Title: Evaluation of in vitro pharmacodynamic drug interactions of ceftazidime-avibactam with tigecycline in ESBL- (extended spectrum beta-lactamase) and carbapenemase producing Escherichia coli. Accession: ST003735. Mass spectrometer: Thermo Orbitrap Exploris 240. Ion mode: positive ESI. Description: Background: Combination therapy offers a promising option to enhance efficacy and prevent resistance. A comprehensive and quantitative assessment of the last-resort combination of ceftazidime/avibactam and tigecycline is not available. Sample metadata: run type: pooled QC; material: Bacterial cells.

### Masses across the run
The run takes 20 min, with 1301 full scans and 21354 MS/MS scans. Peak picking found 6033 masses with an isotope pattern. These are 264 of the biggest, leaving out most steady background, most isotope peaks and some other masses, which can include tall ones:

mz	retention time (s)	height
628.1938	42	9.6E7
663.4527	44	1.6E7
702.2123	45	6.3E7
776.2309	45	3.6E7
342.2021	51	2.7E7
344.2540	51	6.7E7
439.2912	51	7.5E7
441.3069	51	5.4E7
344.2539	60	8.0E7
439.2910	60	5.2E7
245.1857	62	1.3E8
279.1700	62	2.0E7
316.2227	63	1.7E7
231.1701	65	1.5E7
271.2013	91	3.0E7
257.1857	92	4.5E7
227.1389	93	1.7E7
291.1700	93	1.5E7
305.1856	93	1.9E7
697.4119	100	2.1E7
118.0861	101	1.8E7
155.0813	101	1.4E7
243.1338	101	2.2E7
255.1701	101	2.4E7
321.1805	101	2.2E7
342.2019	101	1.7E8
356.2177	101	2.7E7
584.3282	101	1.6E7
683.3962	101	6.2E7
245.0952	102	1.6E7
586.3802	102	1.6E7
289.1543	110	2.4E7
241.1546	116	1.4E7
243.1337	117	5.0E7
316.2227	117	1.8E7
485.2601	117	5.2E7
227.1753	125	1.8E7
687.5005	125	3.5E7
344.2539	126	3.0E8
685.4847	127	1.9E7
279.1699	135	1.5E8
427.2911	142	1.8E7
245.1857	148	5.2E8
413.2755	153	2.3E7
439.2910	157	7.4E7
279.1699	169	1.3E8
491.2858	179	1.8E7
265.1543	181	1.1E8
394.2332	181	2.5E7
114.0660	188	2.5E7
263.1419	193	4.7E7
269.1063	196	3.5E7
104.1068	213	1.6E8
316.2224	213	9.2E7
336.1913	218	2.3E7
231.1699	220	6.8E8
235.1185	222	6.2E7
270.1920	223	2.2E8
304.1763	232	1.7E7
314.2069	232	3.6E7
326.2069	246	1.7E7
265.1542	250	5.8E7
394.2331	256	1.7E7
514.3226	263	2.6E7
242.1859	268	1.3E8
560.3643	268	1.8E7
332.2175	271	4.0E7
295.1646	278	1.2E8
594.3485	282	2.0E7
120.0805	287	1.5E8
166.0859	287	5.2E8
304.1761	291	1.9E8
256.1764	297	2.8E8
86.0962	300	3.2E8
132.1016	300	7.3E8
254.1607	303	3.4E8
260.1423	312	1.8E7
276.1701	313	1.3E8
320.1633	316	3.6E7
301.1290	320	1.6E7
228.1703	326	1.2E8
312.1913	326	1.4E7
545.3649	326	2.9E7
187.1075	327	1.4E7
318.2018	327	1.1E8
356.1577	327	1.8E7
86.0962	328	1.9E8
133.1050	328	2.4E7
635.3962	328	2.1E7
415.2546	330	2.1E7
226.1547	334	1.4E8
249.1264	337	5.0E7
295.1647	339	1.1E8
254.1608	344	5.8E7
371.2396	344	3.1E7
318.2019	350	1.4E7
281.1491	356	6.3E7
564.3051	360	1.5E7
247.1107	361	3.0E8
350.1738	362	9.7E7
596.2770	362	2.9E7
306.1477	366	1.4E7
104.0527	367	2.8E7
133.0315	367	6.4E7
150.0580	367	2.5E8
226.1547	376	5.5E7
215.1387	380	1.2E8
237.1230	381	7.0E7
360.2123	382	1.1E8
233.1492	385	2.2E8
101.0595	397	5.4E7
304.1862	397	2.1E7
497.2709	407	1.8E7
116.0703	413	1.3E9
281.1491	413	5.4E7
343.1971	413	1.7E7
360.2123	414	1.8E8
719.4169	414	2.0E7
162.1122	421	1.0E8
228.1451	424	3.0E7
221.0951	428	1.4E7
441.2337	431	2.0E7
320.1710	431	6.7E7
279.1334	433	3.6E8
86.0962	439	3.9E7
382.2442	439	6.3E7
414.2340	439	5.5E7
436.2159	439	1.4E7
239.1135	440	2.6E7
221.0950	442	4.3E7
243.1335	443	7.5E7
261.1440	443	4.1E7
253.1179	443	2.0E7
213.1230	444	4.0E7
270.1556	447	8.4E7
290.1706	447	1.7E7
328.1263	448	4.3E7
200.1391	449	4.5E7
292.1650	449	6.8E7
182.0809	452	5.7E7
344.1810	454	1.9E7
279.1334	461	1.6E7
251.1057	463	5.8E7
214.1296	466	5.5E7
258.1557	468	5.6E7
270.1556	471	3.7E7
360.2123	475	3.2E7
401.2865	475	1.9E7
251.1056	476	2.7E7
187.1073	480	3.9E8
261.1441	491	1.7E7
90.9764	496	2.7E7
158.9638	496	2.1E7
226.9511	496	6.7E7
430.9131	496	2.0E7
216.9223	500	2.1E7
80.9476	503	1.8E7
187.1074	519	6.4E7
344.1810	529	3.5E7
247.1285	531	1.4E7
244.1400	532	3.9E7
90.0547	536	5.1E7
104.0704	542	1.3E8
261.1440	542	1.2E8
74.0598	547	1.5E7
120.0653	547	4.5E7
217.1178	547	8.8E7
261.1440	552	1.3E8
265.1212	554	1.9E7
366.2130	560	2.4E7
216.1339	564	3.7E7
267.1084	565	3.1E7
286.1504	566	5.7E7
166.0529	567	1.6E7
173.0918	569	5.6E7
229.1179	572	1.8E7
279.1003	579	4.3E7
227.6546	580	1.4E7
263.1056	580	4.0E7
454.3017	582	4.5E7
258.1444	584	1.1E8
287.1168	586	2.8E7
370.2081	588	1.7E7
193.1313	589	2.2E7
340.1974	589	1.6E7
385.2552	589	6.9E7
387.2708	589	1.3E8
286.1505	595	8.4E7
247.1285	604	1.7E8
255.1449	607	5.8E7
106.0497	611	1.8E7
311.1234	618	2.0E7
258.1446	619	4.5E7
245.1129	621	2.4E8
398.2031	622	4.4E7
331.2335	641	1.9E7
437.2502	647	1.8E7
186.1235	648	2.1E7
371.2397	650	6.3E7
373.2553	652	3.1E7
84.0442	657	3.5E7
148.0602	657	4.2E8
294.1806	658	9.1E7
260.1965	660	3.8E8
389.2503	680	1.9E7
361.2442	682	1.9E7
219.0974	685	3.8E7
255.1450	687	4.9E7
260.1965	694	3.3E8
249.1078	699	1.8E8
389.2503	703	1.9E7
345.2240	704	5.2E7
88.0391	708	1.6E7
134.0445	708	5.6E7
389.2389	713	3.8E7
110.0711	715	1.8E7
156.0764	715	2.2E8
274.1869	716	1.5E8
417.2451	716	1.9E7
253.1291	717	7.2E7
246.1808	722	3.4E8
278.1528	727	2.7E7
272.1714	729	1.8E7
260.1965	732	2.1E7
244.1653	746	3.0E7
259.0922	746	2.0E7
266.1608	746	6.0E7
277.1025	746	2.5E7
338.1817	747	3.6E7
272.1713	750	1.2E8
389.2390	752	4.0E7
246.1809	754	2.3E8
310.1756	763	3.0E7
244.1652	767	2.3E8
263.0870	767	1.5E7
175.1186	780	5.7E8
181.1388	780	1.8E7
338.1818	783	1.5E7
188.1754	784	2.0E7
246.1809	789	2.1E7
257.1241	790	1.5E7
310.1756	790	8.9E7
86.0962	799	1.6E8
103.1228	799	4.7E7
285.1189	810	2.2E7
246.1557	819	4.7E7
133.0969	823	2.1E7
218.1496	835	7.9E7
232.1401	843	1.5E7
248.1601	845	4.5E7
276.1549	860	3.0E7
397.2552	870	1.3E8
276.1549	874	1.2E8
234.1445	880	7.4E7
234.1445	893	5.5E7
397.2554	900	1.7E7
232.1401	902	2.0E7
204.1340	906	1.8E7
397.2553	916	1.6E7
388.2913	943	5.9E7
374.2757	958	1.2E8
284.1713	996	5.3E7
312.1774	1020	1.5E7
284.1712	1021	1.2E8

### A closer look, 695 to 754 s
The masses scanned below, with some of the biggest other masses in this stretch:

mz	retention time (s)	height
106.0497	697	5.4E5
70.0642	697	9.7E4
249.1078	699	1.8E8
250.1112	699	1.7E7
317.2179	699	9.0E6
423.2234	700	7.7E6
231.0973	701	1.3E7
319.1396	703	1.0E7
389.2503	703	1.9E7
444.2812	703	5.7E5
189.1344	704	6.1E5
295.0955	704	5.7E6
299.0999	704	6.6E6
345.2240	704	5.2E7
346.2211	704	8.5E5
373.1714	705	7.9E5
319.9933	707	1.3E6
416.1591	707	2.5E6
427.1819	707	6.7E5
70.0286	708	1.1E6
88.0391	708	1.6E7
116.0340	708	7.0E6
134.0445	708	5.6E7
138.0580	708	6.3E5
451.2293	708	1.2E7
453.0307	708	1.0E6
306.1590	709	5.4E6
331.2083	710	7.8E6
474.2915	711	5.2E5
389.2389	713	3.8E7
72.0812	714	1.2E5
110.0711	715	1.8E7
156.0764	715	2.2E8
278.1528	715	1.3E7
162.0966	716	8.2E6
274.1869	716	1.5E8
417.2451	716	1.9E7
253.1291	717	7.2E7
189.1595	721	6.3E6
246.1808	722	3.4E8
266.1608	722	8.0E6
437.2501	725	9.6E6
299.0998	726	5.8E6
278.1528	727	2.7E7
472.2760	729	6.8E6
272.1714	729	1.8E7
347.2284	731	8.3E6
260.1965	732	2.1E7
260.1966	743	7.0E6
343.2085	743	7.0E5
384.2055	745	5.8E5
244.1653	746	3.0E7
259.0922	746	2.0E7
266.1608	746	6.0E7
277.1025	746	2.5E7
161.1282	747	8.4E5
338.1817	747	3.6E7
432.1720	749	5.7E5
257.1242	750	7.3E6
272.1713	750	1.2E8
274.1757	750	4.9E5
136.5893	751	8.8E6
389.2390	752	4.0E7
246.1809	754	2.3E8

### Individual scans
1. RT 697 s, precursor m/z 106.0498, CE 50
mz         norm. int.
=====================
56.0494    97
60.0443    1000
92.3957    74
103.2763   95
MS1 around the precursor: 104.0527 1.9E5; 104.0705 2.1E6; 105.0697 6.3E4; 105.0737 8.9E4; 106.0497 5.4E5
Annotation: C3H8NO3+; most likely C3H7NO3 as [M+H]+. No structure assigned.
Peak assignments:
  60.0443 C2H6NO+ (CH2O2 lost)
Candidates for C3H7NO3 [M+H]+, with the chance of each:
  SERINE, NC(CO)C(=O)O (0.12)
  [(1S)-1-carboxyethyl]-oxidoazanium, CC([NH2+][O-])C(=O)O (0.08)
  something else (0.80)

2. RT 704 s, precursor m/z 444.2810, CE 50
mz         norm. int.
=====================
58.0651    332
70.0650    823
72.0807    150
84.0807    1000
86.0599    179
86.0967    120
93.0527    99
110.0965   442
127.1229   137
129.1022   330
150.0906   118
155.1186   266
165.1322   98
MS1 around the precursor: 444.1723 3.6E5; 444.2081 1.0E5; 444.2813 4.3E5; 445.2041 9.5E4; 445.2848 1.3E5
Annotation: Best ion formula, uncertain: C20H38N5O6+. The call may need more than this one scan. The spectrum may be mixed.
Peak assignments:
  58.0651 C3H8N+
  70.0650 C4H8N+
  72.0807 C4H10N+
  84.0807 C5H10N+
  86.0599 C4H8NO+
  86.0967 C5H12N+
  110.0965 C7H12N+
  127.1229 C7H15N2+
  129.1022 C6H13N2O+
  150.0906 C9H12NO+
  155.1186 C8H15N2O+

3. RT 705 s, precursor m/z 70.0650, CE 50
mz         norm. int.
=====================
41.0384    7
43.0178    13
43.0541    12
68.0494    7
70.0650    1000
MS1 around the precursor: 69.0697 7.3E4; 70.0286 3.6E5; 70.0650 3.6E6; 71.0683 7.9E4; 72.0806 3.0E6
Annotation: Composition C4H8N+; not identified further. May be an in-source fragment.

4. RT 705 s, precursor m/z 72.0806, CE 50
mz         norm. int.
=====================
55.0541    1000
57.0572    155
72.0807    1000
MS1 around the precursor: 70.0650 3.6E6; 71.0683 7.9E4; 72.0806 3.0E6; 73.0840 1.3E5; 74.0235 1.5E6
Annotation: Composition C4H10N+; not identified further.
Peak assignments:
  55.0541 C4H7+ (NH3 lost)
  72.0807 precursor

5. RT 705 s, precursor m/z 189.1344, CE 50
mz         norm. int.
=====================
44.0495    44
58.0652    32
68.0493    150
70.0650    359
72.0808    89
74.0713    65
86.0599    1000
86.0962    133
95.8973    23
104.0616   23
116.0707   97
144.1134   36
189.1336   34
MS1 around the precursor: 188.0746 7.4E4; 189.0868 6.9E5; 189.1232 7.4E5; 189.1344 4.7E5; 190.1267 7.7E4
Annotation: C7H17N4O2+; most likely C7H16N4O2 as [M+H]+. No structure assigned. The spectrum may be mixed.
Peak assignments:
  44.0495 C2H6N+ (C5H11N3O2 lost)
  68.0493 C4H6N+ (C3H11N3O2 lost)
  70.0650 C4H8N+ (C3H9N3O2 lost)
  72.0808 C4H10N+ (C3H7N3O2 lost)
  86.0599 C4H8NO+ (C3H9N3O lost)
  86.0962 C5H12N+ (C2H5N3O2 lost)
  116.0707 C5H10NO2+ (C2H7N3 lost)
  189.1336 precursor
Candidates for C7H16N4O2 [M+H]+, with the chance of each:
  Targinine, CNC(=N)NCCCC(N)C(=O)O (0.25)
  N(5)-methyl-arginine, CN(CCCC(N)C(=O)O)C(=N)N (0.12)
  something else (0.63)

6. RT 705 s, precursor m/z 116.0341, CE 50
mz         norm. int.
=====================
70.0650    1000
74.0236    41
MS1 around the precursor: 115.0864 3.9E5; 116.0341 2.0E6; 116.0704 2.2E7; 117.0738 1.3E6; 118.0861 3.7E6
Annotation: Composition C4H6NO3+; not identified further. Another ion of the same compound would help confirm this. Much of the strong signal is not assigned to this ion. The spectrum may be mixed.

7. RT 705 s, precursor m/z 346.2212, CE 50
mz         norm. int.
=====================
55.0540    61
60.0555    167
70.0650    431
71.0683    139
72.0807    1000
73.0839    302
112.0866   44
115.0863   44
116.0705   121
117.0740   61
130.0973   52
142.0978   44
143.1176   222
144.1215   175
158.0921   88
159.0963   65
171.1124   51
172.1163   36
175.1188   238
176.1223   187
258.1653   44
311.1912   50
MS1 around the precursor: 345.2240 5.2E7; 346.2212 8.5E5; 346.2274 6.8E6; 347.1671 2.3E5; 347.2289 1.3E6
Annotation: By mass alone: 171.1124 C8H15N2O2+, 158.0921 C6H12N3O2+, 143.1176 C7H15N2O+, 130.0973 C5H12N3O+, 116.0705 C5H10NO2+, 72.0807 C4H10N+, 70.0650 C4H8N+, 55.0540 C4H7+. Possible markers: 70.0650 (proline immonium). The spectrum may be mixed.

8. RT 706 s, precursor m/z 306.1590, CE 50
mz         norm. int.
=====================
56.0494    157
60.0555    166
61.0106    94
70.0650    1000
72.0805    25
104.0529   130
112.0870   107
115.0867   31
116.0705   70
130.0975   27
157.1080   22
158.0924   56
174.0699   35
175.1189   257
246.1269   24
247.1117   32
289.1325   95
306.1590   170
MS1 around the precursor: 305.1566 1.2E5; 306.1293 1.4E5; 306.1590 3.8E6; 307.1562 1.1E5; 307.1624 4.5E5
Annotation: [M+H]+ of C11H23N5O3S; a weak lead is methionylarginine, CSCCC(N)C(=O)NC(CCCNC(=N)N)C(=O)O or something close to it.
Peak assignments:
  56.0494 C3H6N+
  61.0106 C2H5S+
  70.0650 C4H8N+
  104.0529 C4H10NS+
  112.0870 C5H10N3+ (C6H14N2O3S lost)
  116.0705 C5H10NO2+ (C6H14N4OS lost)
  158.0924 C6H12N3O2+ (C5H12N2OS lost)
  175.1189 C6H15N4O2+ (C5H9NOS lost)
  289.1325 C11H21N4O3S+ (NH3 lost)
  306.1590 precursor
Candidates for C11H23N5O3S [M+H]+, with the chance of each:
  methionylarginine, CSCCC(N)C(=O)NC(CCCNC(=N)N)C(=O)O (0.20)
  Arginylmethionine, CSCCC(NC(=O)C(N)CCCNC(=N)N)C(=O)O (0.10)
  something else (0.70)

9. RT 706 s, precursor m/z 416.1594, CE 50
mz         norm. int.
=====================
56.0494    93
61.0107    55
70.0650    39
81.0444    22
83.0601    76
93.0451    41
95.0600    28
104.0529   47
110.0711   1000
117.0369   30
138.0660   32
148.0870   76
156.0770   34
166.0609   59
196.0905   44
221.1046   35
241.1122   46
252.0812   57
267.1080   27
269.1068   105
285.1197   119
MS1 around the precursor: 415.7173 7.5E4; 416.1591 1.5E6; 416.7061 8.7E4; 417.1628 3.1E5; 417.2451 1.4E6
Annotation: [M+H]+ of C16H25N5O6S; a weak lead is CSCCC(N)C(=O)NC(Cc1cnc[nH]1)C(=O)NC(CCC(=O)O)C(=O)O or something close to it.
Peak assignments:
  56.0494 C3H6N+
  61.0107 C2H5S+
  83.0601 C4H7N2+
  93.0451 C5H5N2+
  104.0529 C4H10NS+
  110.0711 C5H8N3+
  148.0870 C8H10N3+
  166.0609 C7H8N3O2+
  196.0905 C9H14N3S+
  241.1122 C10H17N4OS+ (C6H9NO5 lost)
  269.1068 C11H17N4O2S+ (C5H9NO4 lost)
  285.1197 C11H17N4O5+ (C5H9NOS lost)

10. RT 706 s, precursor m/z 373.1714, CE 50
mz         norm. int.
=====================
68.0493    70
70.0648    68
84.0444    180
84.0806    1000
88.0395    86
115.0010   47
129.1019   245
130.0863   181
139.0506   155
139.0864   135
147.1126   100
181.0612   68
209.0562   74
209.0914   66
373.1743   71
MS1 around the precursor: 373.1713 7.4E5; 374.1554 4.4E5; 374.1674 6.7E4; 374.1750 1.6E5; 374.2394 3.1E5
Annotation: [M+H-H2O]+ of C15H26N4O8; a weak lead is Glu-Asp-Lys, NCCCCC(NC(=O)C(CC(=O)O)NC(=O)C(N)CCC(=O)O)C(=O)O or something close to it.
Peak assignments:
  68.0493 C4H6N+
  70.0648 C4H8N+
  84.0444 C4H6NO+
  84.0806 C5H10N+
  88.0395 C3H6NO2+
  129.1019 C6H13N2O+
  130.0863 C6H12NO2+
  139.0506 C6H7N2O2+
  139.0864 C7H11N2O+
  147.1126 C6H15N2O2+
  181.0612 C8H9N2O3+ (C7H16N2O4 lost)
  209.0562 C9H9N2O4+ (C6H16N2O3 lost)
  209.0914 C10H13N2O3+ (C5H12N2O4 lost)
  373.1743 precursor
Candidates, with the chance of each:
  Glu-Asp-Lys, NCCCCC(NC(=O)C(CC(=O)O)NC(=O)C(N)CCC(=O)O)C(=O)O as [M+H-H2O]+ (0.22)
  PyroGlu-Asp-Lys, NCCCCC(NC(=O)C(CC(=O)O)NC(=O)C1CCC(=O)N1)C(=O)O as [M+H]+ (0.20)
  something else (0.58)

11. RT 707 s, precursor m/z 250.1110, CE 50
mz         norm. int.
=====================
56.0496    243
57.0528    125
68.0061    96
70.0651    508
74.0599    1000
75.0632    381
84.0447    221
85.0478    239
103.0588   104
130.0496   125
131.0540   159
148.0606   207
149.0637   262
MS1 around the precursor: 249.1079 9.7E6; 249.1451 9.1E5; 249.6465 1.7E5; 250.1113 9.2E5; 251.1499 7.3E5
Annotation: C9H17N2O6+; most likely C9H16N2O6 as [M+H]+. No structure assigned. The selected precursor is its M+1 isotope peak.

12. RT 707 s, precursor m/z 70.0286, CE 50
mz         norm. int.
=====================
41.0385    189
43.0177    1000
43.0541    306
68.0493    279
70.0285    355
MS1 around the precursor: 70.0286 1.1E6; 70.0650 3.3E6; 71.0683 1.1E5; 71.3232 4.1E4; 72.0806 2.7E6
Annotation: Composition C3H4NO+; not identified further. The spectrum may be mixed.
Peak assignments:
  43.0177 C2H3O+ (HCN lost)
  70.0285 precursor

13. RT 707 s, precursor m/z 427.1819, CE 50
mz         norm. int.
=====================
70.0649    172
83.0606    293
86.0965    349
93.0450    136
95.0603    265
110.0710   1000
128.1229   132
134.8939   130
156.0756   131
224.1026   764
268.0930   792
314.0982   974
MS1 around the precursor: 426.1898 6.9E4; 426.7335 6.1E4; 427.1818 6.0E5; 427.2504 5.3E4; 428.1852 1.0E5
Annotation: Formula candidates: C18H27N4O8+, score 0.64. Top candidate: [M+H]+ of C18H26N4O8. Assuming C18H27N4O8+: fragments: 314.0982 C12H16N3O7+, 268.0930 C11H14N3O5+, 224.1026 C10H14N3O3+, 110.0710 C5H8N3+, 95.0603 C5H7N2+, 93.0450 C5H5N2+, 86.0965 C5H12N+, 83.0606 C4H7N2+, 70.0649 C4H8N+. Precursor loses C8H13NO5 to 224.1026.

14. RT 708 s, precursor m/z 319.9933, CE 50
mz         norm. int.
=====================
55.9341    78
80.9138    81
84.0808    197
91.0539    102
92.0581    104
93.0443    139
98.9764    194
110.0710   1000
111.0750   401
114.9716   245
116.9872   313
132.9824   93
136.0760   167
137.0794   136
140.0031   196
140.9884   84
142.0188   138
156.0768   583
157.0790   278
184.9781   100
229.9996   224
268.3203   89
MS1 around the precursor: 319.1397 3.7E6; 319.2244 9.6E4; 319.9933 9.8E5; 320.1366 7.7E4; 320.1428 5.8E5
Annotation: By mass alone: 110.0710 C5H8N3+, 93.0443 C5H5N2+, 91.0539 C7H7+, 84.0808 C5H10N+. Possible markers: 110.0710 (histidine immonium), 84.0808 (lysine or pipecolate immonium).

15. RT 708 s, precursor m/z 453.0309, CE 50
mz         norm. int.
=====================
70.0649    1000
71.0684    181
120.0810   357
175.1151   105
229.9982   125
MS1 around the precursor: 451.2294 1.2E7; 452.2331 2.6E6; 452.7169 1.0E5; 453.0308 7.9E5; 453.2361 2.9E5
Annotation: By mass alone: 120.0810 C8H10N+, 70.0649 C4H8N+. Possible markers: 120.0810 (phenylalanine immonium), 70.0649 (proline immonium).

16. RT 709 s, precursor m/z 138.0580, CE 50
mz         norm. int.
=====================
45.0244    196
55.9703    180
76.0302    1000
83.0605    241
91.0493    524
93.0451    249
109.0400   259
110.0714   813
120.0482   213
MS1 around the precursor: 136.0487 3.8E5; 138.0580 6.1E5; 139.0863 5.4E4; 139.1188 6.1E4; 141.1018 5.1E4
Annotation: Precursor loses H2O to 120.0482.

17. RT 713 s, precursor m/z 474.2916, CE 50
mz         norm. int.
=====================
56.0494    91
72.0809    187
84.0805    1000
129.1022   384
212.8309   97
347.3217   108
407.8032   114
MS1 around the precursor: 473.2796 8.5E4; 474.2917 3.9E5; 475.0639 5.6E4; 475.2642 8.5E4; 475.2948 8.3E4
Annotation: C21H40N5O7+; most likely C21H39N5O7 as [M+H]+. No structure assigned.
Peak assignments:
  56.0494 C3H6N+
  72.0809 C4H10N+
  84.0805 C5H10N+
  129.1022 C6H13N2O+

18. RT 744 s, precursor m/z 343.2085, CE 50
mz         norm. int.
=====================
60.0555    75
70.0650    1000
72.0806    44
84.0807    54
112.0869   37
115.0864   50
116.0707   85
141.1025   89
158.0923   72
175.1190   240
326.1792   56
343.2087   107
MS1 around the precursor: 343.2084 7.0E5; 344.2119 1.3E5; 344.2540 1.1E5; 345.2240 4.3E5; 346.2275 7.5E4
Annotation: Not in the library, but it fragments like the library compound (CCC(C)C(N)C(=O)N1CCCC1C(=O)NC(CCCN=C(N)N)C(=O)O) offset by -42.0470 = -C3H6. So [M+H]+ of C14H26N6O4. Treat the relationship as a lead only.
Peak assignments:
  70.0650 C4H8N+
  72.0806 C4H10N+
  84.0807 C5H10N+
  112.0869 C5H10N3+
  115.0864 C5H11N2O+
  116.0707 C5H10NO2+
  141.1025 C7H13N2O+
  158.0923 C6H12N3O2+ (C8H15N3O2 lost)
  175.1190 C6H15N4O2+ (C8H12N2O2 lost)
  343.2087 precursor

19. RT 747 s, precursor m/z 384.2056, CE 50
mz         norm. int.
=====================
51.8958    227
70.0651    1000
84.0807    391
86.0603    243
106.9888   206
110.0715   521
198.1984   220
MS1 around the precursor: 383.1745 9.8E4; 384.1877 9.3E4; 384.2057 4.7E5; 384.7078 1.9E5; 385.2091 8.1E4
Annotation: Formula candidates: C17H30N5O3S+, score 0.14. By mass alone: 110.0715 C5H8N3+, 86.0603 C4H8NO+, 84.0807 C5H10N+, 70.0651 C4H8N+. Possible markers: 110.0715 (histidine immonium), 84.0807 (lysine or pipecolate immonium), 70.0651 (proline immonium).

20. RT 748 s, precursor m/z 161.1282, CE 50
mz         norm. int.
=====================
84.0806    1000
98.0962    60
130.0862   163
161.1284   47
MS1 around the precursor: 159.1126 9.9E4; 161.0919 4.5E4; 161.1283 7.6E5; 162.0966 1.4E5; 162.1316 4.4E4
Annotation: Composition C7H17N2O2+; not identified further.
Peak assignments:
  84.0806 C5H10N+ (C2H7NO2 lost)
  98.0962 C6H12N+ (CH5NO2 lost)
  130.0862 C6H12NO2+ (CH5N lost)
  161.1284 precursor

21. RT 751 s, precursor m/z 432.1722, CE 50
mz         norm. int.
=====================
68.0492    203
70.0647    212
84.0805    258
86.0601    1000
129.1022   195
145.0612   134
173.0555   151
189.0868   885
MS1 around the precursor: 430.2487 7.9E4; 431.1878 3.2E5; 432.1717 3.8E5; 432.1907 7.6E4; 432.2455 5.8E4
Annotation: C16H26N5O9+; most likely C16H25N5O9 as [M+H]+. No structure assigned.
Peak assignments:
  68.0492 C4H6N+
  70.0647 C4H8N+
  84.0805 C5H10N+
  86.0601 C4H8NO+
  129.1022 C6H13N2O+
  145.0612 C5H9N2O3+
  173.0555 C6H9N2O4+
  189.0868 C7H13N2O4+

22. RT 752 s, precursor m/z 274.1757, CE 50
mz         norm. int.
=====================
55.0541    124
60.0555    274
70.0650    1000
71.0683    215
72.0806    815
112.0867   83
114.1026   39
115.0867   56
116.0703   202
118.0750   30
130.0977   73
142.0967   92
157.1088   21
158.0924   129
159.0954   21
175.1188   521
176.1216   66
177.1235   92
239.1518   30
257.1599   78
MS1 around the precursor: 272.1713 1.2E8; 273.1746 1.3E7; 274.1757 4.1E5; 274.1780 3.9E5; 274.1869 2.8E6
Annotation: C12H24N3O4+; most likely C12H23N3O4 as [M+H]+. No structure assigned. The spectrum may be mixed.
Peak assignments:
  55.0541 C4H7+
  70.0650 C4H8N+
  72.0806 C4H10N+
  112.0867 C5H10N3+ (C7H14O4 lost)
  115.0867 C5H11N2O+ (C7H13NO3 lost)
  116.0703 C5H10NO2+ (C7H14N2O2 lost)
  130.0977 C5H12N3O+ (C7H12O3 lost)
  142.0967 C6H12N3O+ (C6H12O3 lost)
  158.0924 C6H12N3O2+ (C6H12O2 lost)

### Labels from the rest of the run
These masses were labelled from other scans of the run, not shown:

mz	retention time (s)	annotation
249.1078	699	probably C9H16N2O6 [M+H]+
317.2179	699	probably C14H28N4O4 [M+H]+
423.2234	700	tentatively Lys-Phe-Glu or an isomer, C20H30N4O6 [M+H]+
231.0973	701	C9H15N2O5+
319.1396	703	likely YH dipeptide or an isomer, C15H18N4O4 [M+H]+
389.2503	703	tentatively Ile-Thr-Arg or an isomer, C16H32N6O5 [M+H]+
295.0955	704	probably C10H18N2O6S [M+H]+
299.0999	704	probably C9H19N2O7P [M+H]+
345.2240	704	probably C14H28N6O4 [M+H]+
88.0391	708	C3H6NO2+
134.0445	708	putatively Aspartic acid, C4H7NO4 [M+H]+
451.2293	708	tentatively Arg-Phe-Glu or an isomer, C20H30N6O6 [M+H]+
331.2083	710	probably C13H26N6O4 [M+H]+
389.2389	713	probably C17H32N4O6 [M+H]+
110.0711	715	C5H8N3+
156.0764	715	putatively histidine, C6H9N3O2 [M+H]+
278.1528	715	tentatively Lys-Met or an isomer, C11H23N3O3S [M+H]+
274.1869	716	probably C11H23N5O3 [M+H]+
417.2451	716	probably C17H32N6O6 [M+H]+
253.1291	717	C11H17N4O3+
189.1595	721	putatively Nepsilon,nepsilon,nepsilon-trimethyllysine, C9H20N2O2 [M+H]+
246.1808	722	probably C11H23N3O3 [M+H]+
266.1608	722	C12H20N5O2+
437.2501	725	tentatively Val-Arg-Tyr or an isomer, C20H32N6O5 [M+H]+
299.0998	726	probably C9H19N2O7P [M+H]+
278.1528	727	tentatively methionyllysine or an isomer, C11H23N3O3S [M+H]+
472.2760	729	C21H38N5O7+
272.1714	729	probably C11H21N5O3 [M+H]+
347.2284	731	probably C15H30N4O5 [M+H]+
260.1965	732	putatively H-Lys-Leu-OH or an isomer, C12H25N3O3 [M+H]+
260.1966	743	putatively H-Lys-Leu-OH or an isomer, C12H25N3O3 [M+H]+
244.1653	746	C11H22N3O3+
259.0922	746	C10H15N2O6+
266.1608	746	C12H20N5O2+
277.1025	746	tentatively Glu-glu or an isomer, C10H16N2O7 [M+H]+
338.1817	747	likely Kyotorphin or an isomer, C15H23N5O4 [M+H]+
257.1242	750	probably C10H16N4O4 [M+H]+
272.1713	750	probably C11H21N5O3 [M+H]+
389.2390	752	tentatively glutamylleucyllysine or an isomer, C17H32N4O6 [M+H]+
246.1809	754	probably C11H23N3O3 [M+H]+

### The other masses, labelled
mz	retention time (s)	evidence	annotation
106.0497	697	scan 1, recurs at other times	probably C3H7NO3 [M+H]+ (perhaps background, or a peak's tail)
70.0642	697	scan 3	probably C4H8N+
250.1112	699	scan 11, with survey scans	probably an isotope peak of 249.1078
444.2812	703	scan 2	tentatively C20H38N5O6+ (the spectrum may be mixed)
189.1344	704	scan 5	probably C7H16N4O2 [M+H]+ (the spectrum may be mixed)
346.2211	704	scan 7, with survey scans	probably an isotope peak of 345.2240
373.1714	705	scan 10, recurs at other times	tentatively Glu-Asp-Lys or an isomer, C15H26N4O8 [M+H-H2O]+ (perhaps background, or a peak's tail)
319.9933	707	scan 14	no label
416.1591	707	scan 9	tentatively CSCCC(N)C(=O)NC(Cc1cnc[nH]1)C(=O)NC(CCC(=O)O)C(=O)O or an isomer, C16H25N5O6S [M+H]+
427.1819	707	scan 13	no label
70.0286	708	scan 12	C3H4NO+ (the spectrum may be mixed)
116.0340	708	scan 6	probably C4H6NO3+ (the spectrum may be mixed)
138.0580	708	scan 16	no label
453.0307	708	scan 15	no label
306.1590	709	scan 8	tentatively methionylarginine or an isomer, C11H23N5O3S [M+H]+
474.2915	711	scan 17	probably C21H39N5O7 [M+H]+
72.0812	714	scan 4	C4H10N+
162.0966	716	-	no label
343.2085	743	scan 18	probably C14H26N6O4 [M+H]+
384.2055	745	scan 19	no label
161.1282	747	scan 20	C7H17N2O2+
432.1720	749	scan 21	probably C16H25N5O9 [M+H]+
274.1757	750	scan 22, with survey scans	probably an isotope peak of 272.1713, and not the ion that its scan alone suggests
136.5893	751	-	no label